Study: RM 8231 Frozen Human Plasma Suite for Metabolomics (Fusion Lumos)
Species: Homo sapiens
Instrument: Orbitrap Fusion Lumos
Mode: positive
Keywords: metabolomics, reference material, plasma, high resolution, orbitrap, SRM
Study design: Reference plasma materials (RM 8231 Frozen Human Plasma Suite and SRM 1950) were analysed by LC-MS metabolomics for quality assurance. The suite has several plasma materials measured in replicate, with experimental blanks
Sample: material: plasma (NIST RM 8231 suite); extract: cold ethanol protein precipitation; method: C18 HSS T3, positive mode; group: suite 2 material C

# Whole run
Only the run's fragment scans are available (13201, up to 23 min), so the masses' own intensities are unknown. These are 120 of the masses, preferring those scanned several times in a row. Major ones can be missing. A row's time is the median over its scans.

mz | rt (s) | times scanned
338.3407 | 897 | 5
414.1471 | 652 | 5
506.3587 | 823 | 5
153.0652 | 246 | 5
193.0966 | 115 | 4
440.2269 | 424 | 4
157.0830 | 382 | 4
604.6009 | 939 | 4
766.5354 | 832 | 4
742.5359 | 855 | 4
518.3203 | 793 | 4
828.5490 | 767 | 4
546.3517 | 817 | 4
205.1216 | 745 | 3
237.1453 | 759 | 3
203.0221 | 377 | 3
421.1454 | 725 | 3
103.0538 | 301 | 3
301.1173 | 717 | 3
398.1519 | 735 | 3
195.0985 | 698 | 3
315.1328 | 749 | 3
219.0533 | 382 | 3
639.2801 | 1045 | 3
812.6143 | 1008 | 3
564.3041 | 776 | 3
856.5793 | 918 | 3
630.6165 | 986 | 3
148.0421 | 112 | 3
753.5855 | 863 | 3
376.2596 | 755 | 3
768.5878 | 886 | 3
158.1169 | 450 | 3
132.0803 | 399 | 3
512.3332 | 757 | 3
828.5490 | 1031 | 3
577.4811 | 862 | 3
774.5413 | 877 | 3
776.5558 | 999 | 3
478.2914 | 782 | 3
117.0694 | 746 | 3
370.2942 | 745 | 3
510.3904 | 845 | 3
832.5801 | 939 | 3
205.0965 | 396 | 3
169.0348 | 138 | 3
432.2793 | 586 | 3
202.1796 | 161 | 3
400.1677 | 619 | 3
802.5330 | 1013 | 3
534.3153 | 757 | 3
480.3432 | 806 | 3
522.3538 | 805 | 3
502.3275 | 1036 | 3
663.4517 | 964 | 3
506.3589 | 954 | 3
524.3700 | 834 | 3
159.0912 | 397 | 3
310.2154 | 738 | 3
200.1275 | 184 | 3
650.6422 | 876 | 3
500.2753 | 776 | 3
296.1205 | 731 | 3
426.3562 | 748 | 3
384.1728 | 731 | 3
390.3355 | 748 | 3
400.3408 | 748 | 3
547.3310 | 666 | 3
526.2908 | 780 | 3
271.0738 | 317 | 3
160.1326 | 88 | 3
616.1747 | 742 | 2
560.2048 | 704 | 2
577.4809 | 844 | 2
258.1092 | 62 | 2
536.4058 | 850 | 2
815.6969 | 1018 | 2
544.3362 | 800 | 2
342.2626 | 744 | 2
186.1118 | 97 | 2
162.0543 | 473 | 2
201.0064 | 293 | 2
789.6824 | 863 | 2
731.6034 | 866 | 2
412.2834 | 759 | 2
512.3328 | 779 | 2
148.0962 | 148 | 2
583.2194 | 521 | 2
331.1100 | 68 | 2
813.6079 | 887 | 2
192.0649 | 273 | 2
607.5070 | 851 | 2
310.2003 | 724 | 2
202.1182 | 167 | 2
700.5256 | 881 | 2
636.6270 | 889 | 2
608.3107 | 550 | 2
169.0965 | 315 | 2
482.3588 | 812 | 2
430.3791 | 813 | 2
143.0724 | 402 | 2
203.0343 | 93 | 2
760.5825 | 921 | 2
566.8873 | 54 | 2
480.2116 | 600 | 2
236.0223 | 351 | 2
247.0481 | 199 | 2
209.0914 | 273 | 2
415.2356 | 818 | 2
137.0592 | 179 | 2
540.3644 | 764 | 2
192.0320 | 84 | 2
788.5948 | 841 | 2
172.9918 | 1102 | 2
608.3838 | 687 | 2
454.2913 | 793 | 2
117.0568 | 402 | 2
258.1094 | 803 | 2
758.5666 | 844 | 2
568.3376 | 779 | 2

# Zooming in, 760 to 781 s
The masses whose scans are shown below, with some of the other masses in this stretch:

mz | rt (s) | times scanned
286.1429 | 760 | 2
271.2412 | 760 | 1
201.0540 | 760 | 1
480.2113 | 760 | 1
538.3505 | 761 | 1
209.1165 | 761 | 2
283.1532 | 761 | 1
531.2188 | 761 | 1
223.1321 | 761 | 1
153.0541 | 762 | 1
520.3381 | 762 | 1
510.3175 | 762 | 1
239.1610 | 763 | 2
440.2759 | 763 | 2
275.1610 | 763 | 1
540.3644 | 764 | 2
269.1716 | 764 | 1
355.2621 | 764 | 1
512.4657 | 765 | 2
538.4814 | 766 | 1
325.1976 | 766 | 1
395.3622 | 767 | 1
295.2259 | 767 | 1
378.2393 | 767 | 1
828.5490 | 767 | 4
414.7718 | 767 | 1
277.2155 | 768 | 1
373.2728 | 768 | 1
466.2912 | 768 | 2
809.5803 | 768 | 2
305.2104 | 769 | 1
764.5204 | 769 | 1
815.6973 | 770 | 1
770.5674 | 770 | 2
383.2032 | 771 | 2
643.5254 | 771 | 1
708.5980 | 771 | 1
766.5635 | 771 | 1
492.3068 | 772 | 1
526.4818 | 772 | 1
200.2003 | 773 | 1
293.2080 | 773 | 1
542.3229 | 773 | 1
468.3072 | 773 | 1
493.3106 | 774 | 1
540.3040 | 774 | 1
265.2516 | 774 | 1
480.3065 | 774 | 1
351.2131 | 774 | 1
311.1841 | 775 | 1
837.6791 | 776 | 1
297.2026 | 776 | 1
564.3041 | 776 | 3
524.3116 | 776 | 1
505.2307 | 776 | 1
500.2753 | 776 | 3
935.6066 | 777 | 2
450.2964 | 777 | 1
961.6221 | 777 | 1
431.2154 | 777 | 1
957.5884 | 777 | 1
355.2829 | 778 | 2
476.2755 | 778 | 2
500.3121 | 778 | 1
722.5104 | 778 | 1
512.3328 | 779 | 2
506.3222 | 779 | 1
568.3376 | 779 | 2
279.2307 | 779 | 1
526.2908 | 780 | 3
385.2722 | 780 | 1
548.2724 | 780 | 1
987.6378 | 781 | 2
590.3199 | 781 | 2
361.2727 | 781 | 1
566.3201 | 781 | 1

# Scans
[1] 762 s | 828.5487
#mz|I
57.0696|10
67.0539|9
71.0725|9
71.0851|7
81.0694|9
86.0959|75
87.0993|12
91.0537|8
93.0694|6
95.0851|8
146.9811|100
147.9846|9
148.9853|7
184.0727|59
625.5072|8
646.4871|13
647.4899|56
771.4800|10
Likely formula C46H80NO8P ([M+Na]+, ion C46H80NNaO8P+). Estimated probability 0.82. Likely class: Glycerophospholipids.
Assigned peaks: 146.9811: C2H5NaO4P+ | 95.0851: C7H11+ | 93.0694: C7H9+ | 91.0537: C7H7+ | 86.0959: C5H12N+ | 81.0694: C6H9+ | 71.0851: C5H11+ | 67.0539: C5H7+ | 57.0696: C4H9+

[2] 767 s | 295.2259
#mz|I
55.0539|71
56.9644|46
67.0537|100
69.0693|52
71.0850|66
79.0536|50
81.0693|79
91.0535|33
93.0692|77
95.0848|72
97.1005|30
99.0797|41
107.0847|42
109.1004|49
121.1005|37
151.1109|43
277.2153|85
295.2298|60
Lipid FA 18:3;O (C18H30O3, [M+H]+), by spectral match. Belongs to fatty acid.
Assigned peaks: 277.2153: C18H29O2+ (loss of H2O) | 151.1109: C10H15O+ (loss of C8H16O2) | 121.1005: C9H13+ (loss of C9H18O3) | 109.1004: C8H13+ (loss of C10H18O3) | 107.0847: C8H11+ (loss of C10H20O3) | 99.0797: C6H11O+ (loss of C12H20O2) | 97.1005: C7H13+ (loss of C11H18O3) | 95.0848: C7H11+ | 93.0692: C7H9+ | 91.0535: C7H7+ | 81.0693: C6H9+ | 79.0536: C6H7+ | 71.0850: C5H11+ | 69.0693: C5H9+ | 67.0537: C5H7+ | 55.0539: C4H7+

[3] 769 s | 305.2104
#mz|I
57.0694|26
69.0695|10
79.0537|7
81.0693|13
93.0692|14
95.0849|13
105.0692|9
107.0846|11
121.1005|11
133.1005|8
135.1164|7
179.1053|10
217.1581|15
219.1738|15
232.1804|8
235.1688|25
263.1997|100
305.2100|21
Composition C19H29O3+; not identified further. Estimated probability 0.99.
Assigned peaks: 305.2100: C19H29O3+ precursor | 263.1997: C17H27O2+ (loss of C2H2O) | 219.1738: C15H23O+ (loss of C4H6O2) | 217.1581: C15H21O+ (loss of C4H8O2) | 179.1053: C11H15O2+ (loss of C8H14O) | 135.1164: C10H15+ (loss of C9H14O3) | 133.1005: C10H13+ (loss of C9H16O3) | 121.1005: C9H13+ (loss of C10H16O3) | 107.0846: C8H11+ (loss of C11H18O3) | 105.0692: C8H9+ | 95.0849: C7H11+ | 93.0692: C7H9+ | 81.0693: C6H9+ | 79.0537: C6H7+ | 69.0695: C5H9+ | 57.0694: C4H9+

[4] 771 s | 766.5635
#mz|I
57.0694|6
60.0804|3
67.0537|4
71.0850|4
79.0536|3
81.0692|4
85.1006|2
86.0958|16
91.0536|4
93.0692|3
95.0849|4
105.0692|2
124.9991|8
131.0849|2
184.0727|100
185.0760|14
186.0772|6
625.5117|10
Fragments with one fitting formula: 86.0958 C5H12N+, 57.0694 C4H9+.

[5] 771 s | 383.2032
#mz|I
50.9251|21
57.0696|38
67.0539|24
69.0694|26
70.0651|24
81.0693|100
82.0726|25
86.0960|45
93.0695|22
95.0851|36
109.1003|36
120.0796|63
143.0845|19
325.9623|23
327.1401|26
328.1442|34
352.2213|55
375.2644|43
Precursor loses C4H8 to 327.1401. Fragments with one fitting formula: 143.0845 C11H11+, 120.0796 C8H10N+, 109.1003 C8H13+, 95.0851 C7H11+, 93.0695 C7H9+, 86.0960 C5H12N+, 81.0693 C6H9+, 70.0651 C4H8N+, 69.0694 C5H9+, 67.0539 C5H7+, 57.0696 C4H9+. Possible markers: 120.0796 (phenylalanine immonium), 86.0960 (leucine or isoleucine immonium), 70.0651 (proline immonium).

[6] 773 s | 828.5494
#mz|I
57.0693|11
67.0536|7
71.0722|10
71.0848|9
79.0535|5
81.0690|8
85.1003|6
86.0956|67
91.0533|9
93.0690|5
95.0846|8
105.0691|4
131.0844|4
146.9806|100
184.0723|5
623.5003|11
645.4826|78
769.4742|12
Likely formula C46H80NO8P ([M+Na]+, ion C46H80NNaO8P+). Estimated probability 0.82. Likely class: Glycerophospholipids.
Assigned peaks: 769.4742: C43H71NaO8P+ (loss of C3H9N) | 623.5003: C41H67O4+ | 146.9806: C2H5NaO4P+ | 131.0844: C10H11+ | 105.0691: C8H9+ | 95.0846: C7H11+ | 93.0690: C7H9+ | 91.0533: C7H7+ | 86.0956: C5H12N+ | 85.1003: C6H13+ | 81.0690: C6H9+ | 79.0535: C6H7+ | 71.0848: C5H11+ | 67.0536: C5H7+ | 57.0693: C4H9+

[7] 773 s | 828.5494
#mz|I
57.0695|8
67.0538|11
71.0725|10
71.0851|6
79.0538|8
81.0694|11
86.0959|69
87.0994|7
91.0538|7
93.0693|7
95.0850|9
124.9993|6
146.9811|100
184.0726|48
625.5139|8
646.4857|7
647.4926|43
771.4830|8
Likely formula C46H80NO8P ([M+Na]+, ion C46H80NNaO8P+). Estimated probability 0.82. Likely class: Glycerophospholipids.
Assigned peaks: 146.9811: C2H5NaO4P+ | 95.0850: C7H11+ | 93.0693: C7H9+ | 91.0538: C7H7+ | 86.0959: C5H12N+ | 81.0694: C6H9+ | 79.0538: C6H7+ | 71.0851: C5H11+ | 67.0538: C5H7+ | 57.0695: C4H9+

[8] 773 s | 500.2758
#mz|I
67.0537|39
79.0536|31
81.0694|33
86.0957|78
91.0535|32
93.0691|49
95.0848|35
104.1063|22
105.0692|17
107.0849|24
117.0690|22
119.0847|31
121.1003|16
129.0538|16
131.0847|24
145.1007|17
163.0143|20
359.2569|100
Best ion formula, uncertain: C25H43NO7P+. Estimated probability 0.74.
Assigned peaks: 163.0143: C5H8O4P+ | 145.1007: C11H13+ | 131.0847: C10H11+ | 129.0538: C6H9O3+ | 121.1003: C9H13+ | 119.0847: C9H11+ | 117.0690: C9H9+ | 107.0849: C8H11+ | 105.0692: C8H9+ | 104.1063: C5H14NO+ | 95.0848: C7H11+ | 93.0691: C7H9+ | 91.0535: C7H7+ | 86.0957: C5H12N+ | 81.0694: C6H9+ | 79.0536: C6H7+ | 67.0537: C5H7+

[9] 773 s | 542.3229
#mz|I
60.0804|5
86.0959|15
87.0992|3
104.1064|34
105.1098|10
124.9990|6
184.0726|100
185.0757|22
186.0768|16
Fragments are those of a lysophosphatidylcholine. Mass fits LPC 20:5, C28H48NO7P, as [M+H]+.
Assigned peaks: 184.0726: C5H15NO4P+ | 124.9990: C2H6O4P+ | 104.1064: C5H14NO+ | 86.0959: C5H12N+ | 60.0804: C3H10N+

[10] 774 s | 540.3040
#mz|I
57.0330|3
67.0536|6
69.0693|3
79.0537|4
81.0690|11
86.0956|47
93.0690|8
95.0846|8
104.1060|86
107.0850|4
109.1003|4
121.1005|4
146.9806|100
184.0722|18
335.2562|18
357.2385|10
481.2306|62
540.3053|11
A weak lead: LPC 18:3, C26H48NO7P, [M+Na]+. Estimated probability 0.64.
Assigned peaks: 540.3053: C26H48NNaO7P+ precursor | 481.2306: C23H39NaO7P+ (loss of C3H9N) | 335.2562: C21H35O3+ | 146.9806: C2H5NaO4P+ | 109.1003: C8H13+ | 107.0850: C8H11+ | 104.1060: C5H14NO+ | 95.0846: C7H11+ | 93.0690: C7H9+ | 86.0956: C5H12N+ | 81.0690: C6H9+ | 67.0536: C5H7+

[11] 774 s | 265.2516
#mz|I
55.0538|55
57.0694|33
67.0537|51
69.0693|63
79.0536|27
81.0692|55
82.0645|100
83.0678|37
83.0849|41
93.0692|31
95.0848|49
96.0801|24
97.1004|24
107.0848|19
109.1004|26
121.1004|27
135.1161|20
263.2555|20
Composition C18H33O+; not identified further. Estimated probability 1.00.
Assigned peaks: 135.1161: C10H15+ (loss of C8H18O) | 121.1004: C9H13+ (loss of C9H20O) | 109.1004: C8H13+ (loss of C10H20O) | 107.0848: C8H11+ (loss of C10H22O) | 97.1004: C7H13+ (loss of C11H20O) | 95.0848: C7H11+ (loss of C11H22O) | 93.0692: C7H9+ (loss of C11H24O) | 83.0849: C6H11+ (loss of C12H22O) | 81.0692: C6H9+ (loss of C12H24O) | 79.0536: C6H7+ (loss of C12H26O) | 69.0693: C5H9+ (loss of C13H24O) | 67.0537: C5H7+ (loss of C13H26O) | 57.0694: C4H9+ | 55.0538: C4H7+

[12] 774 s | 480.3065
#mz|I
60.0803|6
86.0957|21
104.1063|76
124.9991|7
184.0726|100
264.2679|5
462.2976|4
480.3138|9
lysophosphatidylcholine; LPC 15:1; C23H46NO7P; [M+H]+.
Assigned peaks: 184.0726: C5H15NO4P+ | 124.9991: C2H6O4P+ | 104.1063: C5H14NO+ | 86.0957: C5H12N+ | 60.0803: C3H10N+

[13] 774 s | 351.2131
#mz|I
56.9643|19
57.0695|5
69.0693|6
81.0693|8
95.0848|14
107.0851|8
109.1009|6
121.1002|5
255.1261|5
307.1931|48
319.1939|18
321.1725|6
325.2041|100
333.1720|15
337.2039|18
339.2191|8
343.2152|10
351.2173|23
Best ion formula, uncertain: C18H32NaO5+. This spectrum alone may not be enough to confirm it.

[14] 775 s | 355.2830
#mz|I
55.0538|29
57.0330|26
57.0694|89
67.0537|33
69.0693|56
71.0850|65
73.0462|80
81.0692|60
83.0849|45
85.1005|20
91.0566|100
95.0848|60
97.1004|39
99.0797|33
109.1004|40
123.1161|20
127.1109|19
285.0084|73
Likely formula C21H38O4 ([M+H]+, ion C21H39O4+). Estimated probability 0.91.
Assigned peaks: 127.1109: C8H15O+ | 123.1161: C9H15+ | 109.1004: C8H13+ | 99.0797: C6H11O+ | 97.1004: C7H13+ | 95.0848: C7H11+ | 85.1005: C6H13+ | 83.0849: C6H11+ | 81.0692: C6H9+ | 71.0850: C5H11+ | 69.0693: C5H9+ | 67.0537: C5H7+ | 57.0694: C4H9+ | 57.0330: C3H5O+ | 55.0538: C4H7+

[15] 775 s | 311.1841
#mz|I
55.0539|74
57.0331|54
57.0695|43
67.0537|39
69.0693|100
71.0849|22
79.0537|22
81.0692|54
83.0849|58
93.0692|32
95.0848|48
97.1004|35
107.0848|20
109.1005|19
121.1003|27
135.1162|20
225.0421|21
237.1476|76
Best ion formula, uncertain: C17H27O5+. Estimated probability 0.89.
Assigned peaks: 237.1476: C14H21O3+ (loss of C3H6O2) | 135.1162: C10H15+ (loss of C7H12O5) | 121.1003: C9H13+ (loss of C8H14O5) | 109.1005: C8H13+ | 107.0848: C8H11+ | 97.1004: C7H13+ | 95.0848: C7H11+ | 93.0692: C7H9+ | 83.0849: C6H11+ | 81.0692: C6H9+ | 79.0537: C6H7+ | 71.0849: C5H11+ | 69.0693: C5H9+ | 67.0537: C5H7+ | 57.0695: C4H9+ | 57.0331: C3H5O+ | 55.0539: C4H7+

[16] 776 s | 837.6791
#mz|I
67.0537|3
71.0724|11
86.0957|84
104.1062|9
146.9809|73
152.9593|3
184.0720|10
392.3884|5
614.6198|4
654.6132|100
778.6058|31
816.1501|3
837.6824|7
Probably SM 42:1;O2, C47H95N2O6P, as [M+Na]+. Estimated probability 0.83.
Assigned peaks: 837.6824: C47H95N2NaO6P+ precursor | 778.6058: C44H86NNaO6P+ (loss of C3H9N) | 614.6198: C42H80NO+ | 146.9809: C2H5NaO4P+ | 104.1062: C5H14NO+ | 86.0957: C5H12N+

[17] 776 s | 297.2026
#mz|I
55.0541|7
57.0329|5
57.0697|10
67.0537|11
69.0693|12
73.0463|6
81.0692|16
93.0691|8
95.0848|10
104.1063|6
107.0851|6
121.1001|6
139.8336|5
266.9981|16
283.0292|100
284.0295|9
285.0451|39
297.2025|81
Likely formula C15H30O4 ([M+Na]+, ion C15H30NaO4+).

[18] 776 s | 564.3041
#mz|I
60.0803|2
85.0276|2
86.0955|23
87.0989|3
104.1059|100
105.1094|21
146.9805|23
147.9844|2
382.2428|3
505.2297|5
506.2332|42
Comes out with scan 9, and the two masses fit one molecule, C28H48NO7P, as [M+H]+ there and [M+Na]+ here. A weak lead: LPC 20:5, C28H48NO7P, [M+Na]+. Estimated probability 0.64.
Assigned peaks: 505.2297: C25H39NaO7P+ (loss of C3H9N) | 146.9805: C2H5NaO4P+ | 104.1059: C5H14NO+ | 86.0955: C5H12N+

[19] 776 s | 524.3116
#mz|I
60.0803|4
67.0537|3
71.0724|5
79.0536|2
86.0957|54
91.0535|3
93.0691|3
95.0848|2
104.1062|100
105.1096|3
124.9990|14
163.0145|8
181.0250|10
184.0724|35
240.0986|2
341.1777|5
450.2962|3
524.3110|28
Elutes with scan 9, and the two masses fit one molecule, C28H48NO7P, as [M+H]+ there and [M+H-H2O]+ here. So this ion is probably C28H47NO6P+.
Assigned peaks: 524.3110: C28H47NO6P+ precursor | 184.0724: C5H15NO4P+ | 181.0250: C5H10O5P+ | 163.0145: C5H8O4P+ | 124.9990: C2H6O4P+ | 104.1062: C5H14NO+ | 86.0957: C5H12N+ | 60.0803: C3H10N+

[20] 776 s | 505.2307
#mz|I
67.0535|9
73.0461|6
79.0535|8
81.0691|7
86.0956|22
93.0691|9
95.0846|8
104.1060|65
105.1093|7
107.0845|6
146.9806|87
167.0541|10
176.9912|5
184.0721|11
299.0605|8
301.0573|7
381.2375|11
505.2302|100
Fragments with one fitting formula: 107.0845 C8H11+, 104.1060 C5H14NO+, 95.0846 C7H11+, 93.0691 C7H9+, 86.0956 C5H12N+, 81.0691 C6H9+, 79.0535 C6H7+, 67.0535 C5H7+. Possible markers: 104.1060 (choline).

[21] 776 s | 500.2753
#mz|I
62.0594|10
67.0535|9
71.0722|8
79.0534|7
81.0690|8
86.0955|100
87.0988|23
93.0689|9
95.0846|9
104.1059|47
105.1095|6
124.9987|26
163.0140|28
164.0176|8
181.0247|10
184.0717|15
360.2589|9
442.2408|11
Best ion formula, uncertain: C23H44NNaO7P+. A better scan would help confirm this. Estimated probability 0.61.
Assigned peaks: 104.1059: C5H14NO+ | 95.0846: C7H11+ | 93.0689: C7H9+ | 86.0955: C5H12N+ | 81.0690: C6H9+ | 79.0534: C6H7+ | 67.0535: C5H7+ | 62.0594: C2H8NO+

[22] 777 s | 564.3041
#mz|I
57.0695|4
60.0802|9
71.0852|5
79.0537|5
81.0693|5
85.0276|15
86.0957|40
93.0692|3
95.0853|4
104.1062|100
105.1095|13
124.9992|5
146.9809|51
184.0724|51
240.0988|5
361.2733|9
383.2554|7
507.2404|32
Comes out with scan 9, and together they fit one molecule, C28H48NO7P, as [M+H]+ there and [M+Na]+ here. A weak lead: LPC 20:5, C28H48NO7P, [M+Na]+. Estimated probability 0.63.
Assigned peaks: 383.2554: C25H35O3+ | 146.9809: C2H5NaO4P+ | 104.1062: C5H14NO+ | 86.0957: C5H12N+ | 85.0276: C4H5O2+ | 81.0693: C6H9+ | 79.0537: C6H7+ | 71.0852: C5H11+ | 60.0802: C3H10N+

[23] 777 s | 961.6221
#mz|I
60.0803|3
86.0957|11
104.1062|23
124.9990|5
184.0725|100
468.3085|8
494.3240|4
Fragments with one fitting formula: 104.1062 C5H14NO+, 86.0957 C5H12N+. Possible markers: 104.1062 (choline).

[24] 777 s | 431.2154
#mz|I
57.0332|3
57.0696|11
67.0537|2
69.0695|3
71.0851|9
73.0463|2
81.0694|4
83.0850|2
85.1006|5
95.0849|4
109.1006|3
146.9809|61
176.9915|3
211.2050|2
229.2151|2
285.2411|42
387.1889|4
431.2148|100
Fragments with one fitting formula: 109.1006 C8H13+, 95.0849 C7H11+, 85.1006 C6H13+, 81.0694 C6H9+, 71.0851 C5H11+, 57.0696 C4H9+. Tentative formulas, best first: C19H37NaO7P+ 0.14.

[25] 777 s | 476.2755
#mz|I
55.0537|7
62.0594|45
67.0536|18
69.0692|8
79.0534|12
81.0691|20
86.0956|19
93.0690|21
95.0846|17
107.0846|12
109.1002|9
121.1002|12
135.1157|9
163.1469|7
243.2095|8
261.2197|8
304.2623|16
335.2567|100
Level 3: LPE 18:3 | C23H42NO7P | [M+H]+.
Assigned peaks: 335.2567: C21H35O3+ (loss of C2H8NO4P) | 304.2623: C20H34NO+ (loss of C3H9O6P) | 261.2197: C18H29O+ | 243.2095: C18H27+ | 163.1469: C12H19+ | 135.1157: C10H15+ | 121.1002: C9H13+ | 109.1002: C8H13+ | 107.0846: C8H11+ | 95.0846: C7H11+ | 93.0690: C7H9+ | 81.0691: C6H9+ | 79.0534: C6H7+ | 69.0692: C5H9+ | 67.0536: C5H7+ | 62.0594: C2H8NO+ | 55.0537: C4H7+

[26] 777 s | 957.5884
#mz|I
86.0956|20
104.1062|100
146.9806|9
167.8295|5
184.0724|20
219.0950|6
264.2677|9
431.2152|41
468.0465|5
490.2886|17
Composition C44H92N2NaO14P2+; not identified further. Estimated probability 0.98. Likely class: Glycerophospholipids.
Assigned peaks: 264.2677: C18H34N+ | 146.9806: C2H5NaO4P+ | 104.1062: C5H14NO+ | 86.0956: C5H12N+

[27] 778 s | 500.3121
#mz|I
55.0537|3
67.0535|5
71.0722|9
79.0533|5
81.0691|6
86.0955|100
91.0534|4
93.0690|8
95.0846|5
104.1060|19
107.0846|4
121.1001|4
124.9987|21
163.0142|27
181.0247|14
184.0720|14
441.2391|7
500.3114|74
A weak lead: LPC 18:3, C26H48NO7P, [M+H-H2O]+. Estimated probability 0.52.
Assigned peaks: 500.3114: C26H47NO6P+ precursor | 184.0720: C5H15NO4P+ | 181.0247: C5H10O5P+ | 163.0142: C5H8O4P+ | 124.9987: C2H6O4P+ | 104.1060: C5H14NO+ | 95.0846: C7H11+ | 93.0690: C7H9+ | 86.0955: C5H12N+ | 81.0691: C6H9+ | 79.0533: C6H7+ | 67.0535: C5H7+

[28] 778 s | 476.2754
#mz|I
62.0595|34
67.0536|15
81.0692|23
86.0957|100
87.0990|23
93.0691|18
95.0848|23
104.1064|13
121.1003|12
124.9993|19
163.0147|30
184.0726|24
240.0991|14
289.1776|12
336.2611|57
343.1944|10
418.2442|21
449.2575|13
A weak lead: LPE 18:3, C23H42NO7P, [M+H]+. A better scan would help confirm this. Estimated probability 0.50.
Assigned peaks: 184.0726: C5H15NO4P+ | 163.0147: C5H8O4P+ | 124.9993: C2H6O4P+ | 121.1003: C9H13+ | 104.1064: C5H14NO+ | 95.0848: C7H11+ | 93.0691: C7H9+ | 86.0957: C5H12N+ | 81.0692: C6H9+ | 67.0536: C5H7+ | 62.0595: C2H8NO+

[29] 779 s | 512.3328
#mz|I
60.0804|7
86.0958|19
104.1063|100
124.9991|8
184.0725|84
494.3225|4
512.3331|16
A weak lead: LPC 16:0;O, C24H50NO8P, [M+H]+. Estimated probability 0.99.
Assigned peaks: 512.3331: C24H51NO8P+ precursor | 184.0725: C5H15NO4P+ | 124.9991: C2H6O4P+ | 104.1063: C5H14NO+ | 86.0958: C5H12N+ | 60.0804: C3H10N+

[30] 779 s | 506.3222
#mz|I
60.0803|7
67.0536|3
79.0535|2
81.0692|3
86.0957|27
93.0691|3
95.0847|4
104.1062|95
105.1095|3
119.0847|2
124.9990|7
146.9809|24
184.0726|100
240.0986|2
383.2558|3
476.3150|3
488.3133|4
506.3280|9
Likely formula C25H48NO7P ([M+H]+, ion C25H49NO7P+). Estimated probability 0.92. Likely class: Glycerophospholipids.
Assigned peaks: 184.0726: C5H15NO4P+ | 124.9990: C2H6O4P+ | 104.1062: C5H14NO+ | 86.0957: C5H12N+ | 60.0803: C3H10N+

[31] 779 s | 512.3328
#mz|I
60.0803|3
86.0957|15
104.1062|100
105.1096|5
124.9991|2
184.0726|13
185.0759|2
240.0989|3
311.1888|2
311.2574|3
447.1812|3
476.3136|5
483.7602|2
A weak lead: LPC 16:0;O, C24H50NO8P, [M+H]+. Estimated probability 0.95.
Assigned peaks: 184.0726: C5H15NO4P+ | 104.1062: C5H14NO+ | 86.0957: C5H12N+

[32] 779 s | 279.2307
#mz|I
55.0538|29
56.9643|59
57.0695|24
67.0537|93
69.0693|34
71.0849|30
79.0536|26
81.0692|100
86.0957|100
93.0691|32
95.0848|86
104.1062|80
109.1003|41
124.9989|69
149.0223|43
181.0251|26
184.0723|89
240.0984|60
Fragments with one fitting formula: 109.1003 C8H13+, 95.0848 C7H11+, 93.0691 C7H9+, 86.0957 C5H12N+, 81.0692 C6H9+, 79.0536 C6H7+, 71.0849 C5H11+, 69.0693 C5H9+, 67.0537 C5H7+, 57.0695 C4H9+, 55.0538 C4H7+.

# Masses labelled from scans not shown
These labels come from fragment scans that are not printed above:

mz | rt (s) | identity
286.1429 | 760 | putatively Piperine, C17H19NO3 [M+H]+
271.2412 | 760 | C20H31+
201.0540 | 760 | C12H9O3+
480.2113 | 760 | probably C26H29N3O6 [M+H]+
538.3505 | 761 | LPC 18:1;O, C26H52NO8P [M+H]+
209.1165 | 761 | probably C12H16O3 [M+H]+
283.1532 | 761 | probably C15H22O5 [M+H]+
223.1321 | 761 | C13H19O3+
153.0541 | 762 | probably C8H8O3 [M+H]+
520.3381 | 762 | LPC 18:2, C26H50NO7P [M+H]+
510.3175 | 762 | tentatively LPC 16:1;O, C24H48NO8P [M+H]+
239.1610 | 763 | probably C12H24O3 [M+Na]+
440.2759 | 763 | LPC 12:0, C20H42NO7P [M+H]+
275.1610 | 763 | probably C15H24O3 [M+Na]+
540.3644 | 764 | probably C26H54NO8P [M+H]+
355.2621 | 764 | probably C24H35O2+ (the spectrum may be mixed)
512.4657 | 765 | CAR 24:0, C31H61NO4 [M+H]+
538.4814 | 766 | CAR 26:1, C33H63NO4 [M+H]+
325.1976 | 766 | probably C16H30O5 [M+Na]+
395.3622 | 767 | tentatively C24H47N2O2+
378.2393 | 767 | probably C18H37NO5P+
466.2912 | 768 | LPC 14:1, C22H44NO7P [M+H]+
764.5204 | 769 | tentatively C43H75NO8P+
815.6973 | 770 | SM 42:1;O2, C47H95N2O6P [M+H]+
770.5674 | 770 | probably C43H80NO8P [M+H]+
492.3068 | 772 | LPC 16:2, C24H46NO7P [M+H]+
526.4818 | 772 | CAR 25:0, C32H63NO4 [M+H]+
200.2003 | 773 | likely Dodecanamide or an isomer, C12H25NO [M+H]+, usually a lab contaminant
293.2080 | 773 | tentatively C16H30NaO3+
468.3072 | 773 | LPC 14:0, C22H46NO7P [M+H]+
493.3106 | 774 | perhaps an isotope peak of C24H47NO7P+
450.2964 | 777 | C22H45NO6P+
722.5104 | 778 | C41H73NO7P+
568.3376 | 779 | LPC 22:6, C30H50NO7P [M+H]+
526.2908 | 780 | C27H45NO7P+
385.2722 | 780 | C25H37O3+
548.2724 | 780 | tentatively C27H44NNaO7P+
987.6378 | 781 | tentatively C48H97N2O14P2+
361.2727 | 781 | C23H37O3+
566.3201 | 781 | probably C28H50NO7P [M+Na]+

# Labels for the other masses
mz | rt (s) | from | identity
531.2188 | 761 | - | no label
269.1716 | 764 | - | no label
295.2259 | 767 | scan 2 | putatively FA 18:3;O, C18H30O3 [M+H]+
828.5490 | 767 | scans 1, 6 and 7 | probably C46H80NO8P [M+Na]+
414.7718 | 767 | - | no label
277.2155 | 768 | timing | probably [M+H-H2O]+ of the molecule that gives 295.2259 (putatively FA 18:3;O)
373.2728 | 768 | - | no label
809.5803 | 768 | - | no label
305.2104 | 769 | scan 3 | C19H29O3+
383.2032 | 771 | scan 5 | no label
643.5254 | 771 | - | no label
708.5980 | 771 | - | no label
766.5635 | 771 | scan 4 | no label
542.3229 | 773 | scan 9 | LPC 20:5, C28H48NO7P [M+H]+
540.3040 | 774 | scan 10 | tentatively LPC 18:3, C26H48NO7P [M+Na]+
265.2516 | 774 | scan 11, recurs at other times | C18H33O+ (perhaps background, or a peak's tail)
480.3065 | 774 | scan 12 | LPC 15:1, C23H46NO7P [M+H]+
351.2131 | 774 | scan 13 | tentatively C18H32NaO5+
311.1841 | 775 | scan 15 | tentatively C17H27O5+
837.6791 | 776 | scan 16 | likely SM 42:1;O2, C47H95N2O6P [M+Na]+
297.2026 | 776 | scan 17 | probably C15H30O4 [M+Na]+
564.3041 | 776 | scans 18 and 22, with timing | probably [M+Na]+ of the molecule that gives 542.3229 (LPC 20:5)
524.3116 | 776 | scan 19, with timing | probably [M+H-H2O]+ of the molecule that gives 542.3229 (LPC 20:5)
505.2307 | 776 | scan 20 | no label
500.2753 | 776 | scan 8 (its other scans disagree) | tentatively C25H43NO7P+
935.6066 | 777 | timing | probably [2M+H]+ of the molecule that gives 468.3072 (LPC 14:0)
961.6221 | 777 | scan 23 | no label
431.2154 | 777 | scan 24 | no label
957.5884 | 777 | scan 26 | C44H92N2NaO14P2+
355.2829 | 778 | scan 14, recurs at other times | probably C21H38O4 [M+H]+ (perhaps background, or a peak's tail)
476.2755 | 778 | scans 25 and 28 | LPE 18:3, C23H42NO7P [M+H]+
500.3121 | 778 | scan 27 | tentatively LPC 18:3, C26H48NO7P [M+H-H2O]+
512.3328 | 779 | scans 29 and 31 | tentatively LPC 16:0;O, C24H50NO8P [M+H]+
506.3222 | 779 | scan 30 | probably C25H48NO7P [M+H]+
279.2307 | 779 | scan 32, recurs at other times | no label (perhaps background, or a peak's tail)
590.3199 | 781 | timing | probably [M+Na]+ of the molecule that gives 568.3376 (LPC 22:6)

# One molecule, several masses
- At 767 s, 2 masses probably come from one molecule, putatively FA 18:3;O (C18H30O3): 295.2259 [M+H]+ and 277.2155 [M+H-H2O]+.
- At 773 s, 3 masses probably come from one molecule, LPC 20:5 (C28H48NO7P): 542.3229 [M+H]+, 564.3041 [M+Na]+ and 524.3116 [M+H-H2O]+.
- At 773 s, 2 masses probably come from one molecule, LPC 14:0 (C22H46NO7P): 468.3072 [M+H]+ and 935.6066 [2M+H]+.
- At 779 s, 2 masses probably come from one molecule, LPC 22:6 (C30H50NO7P): 568.3376 [M+H]+ and 590.3199 [M+Na]+.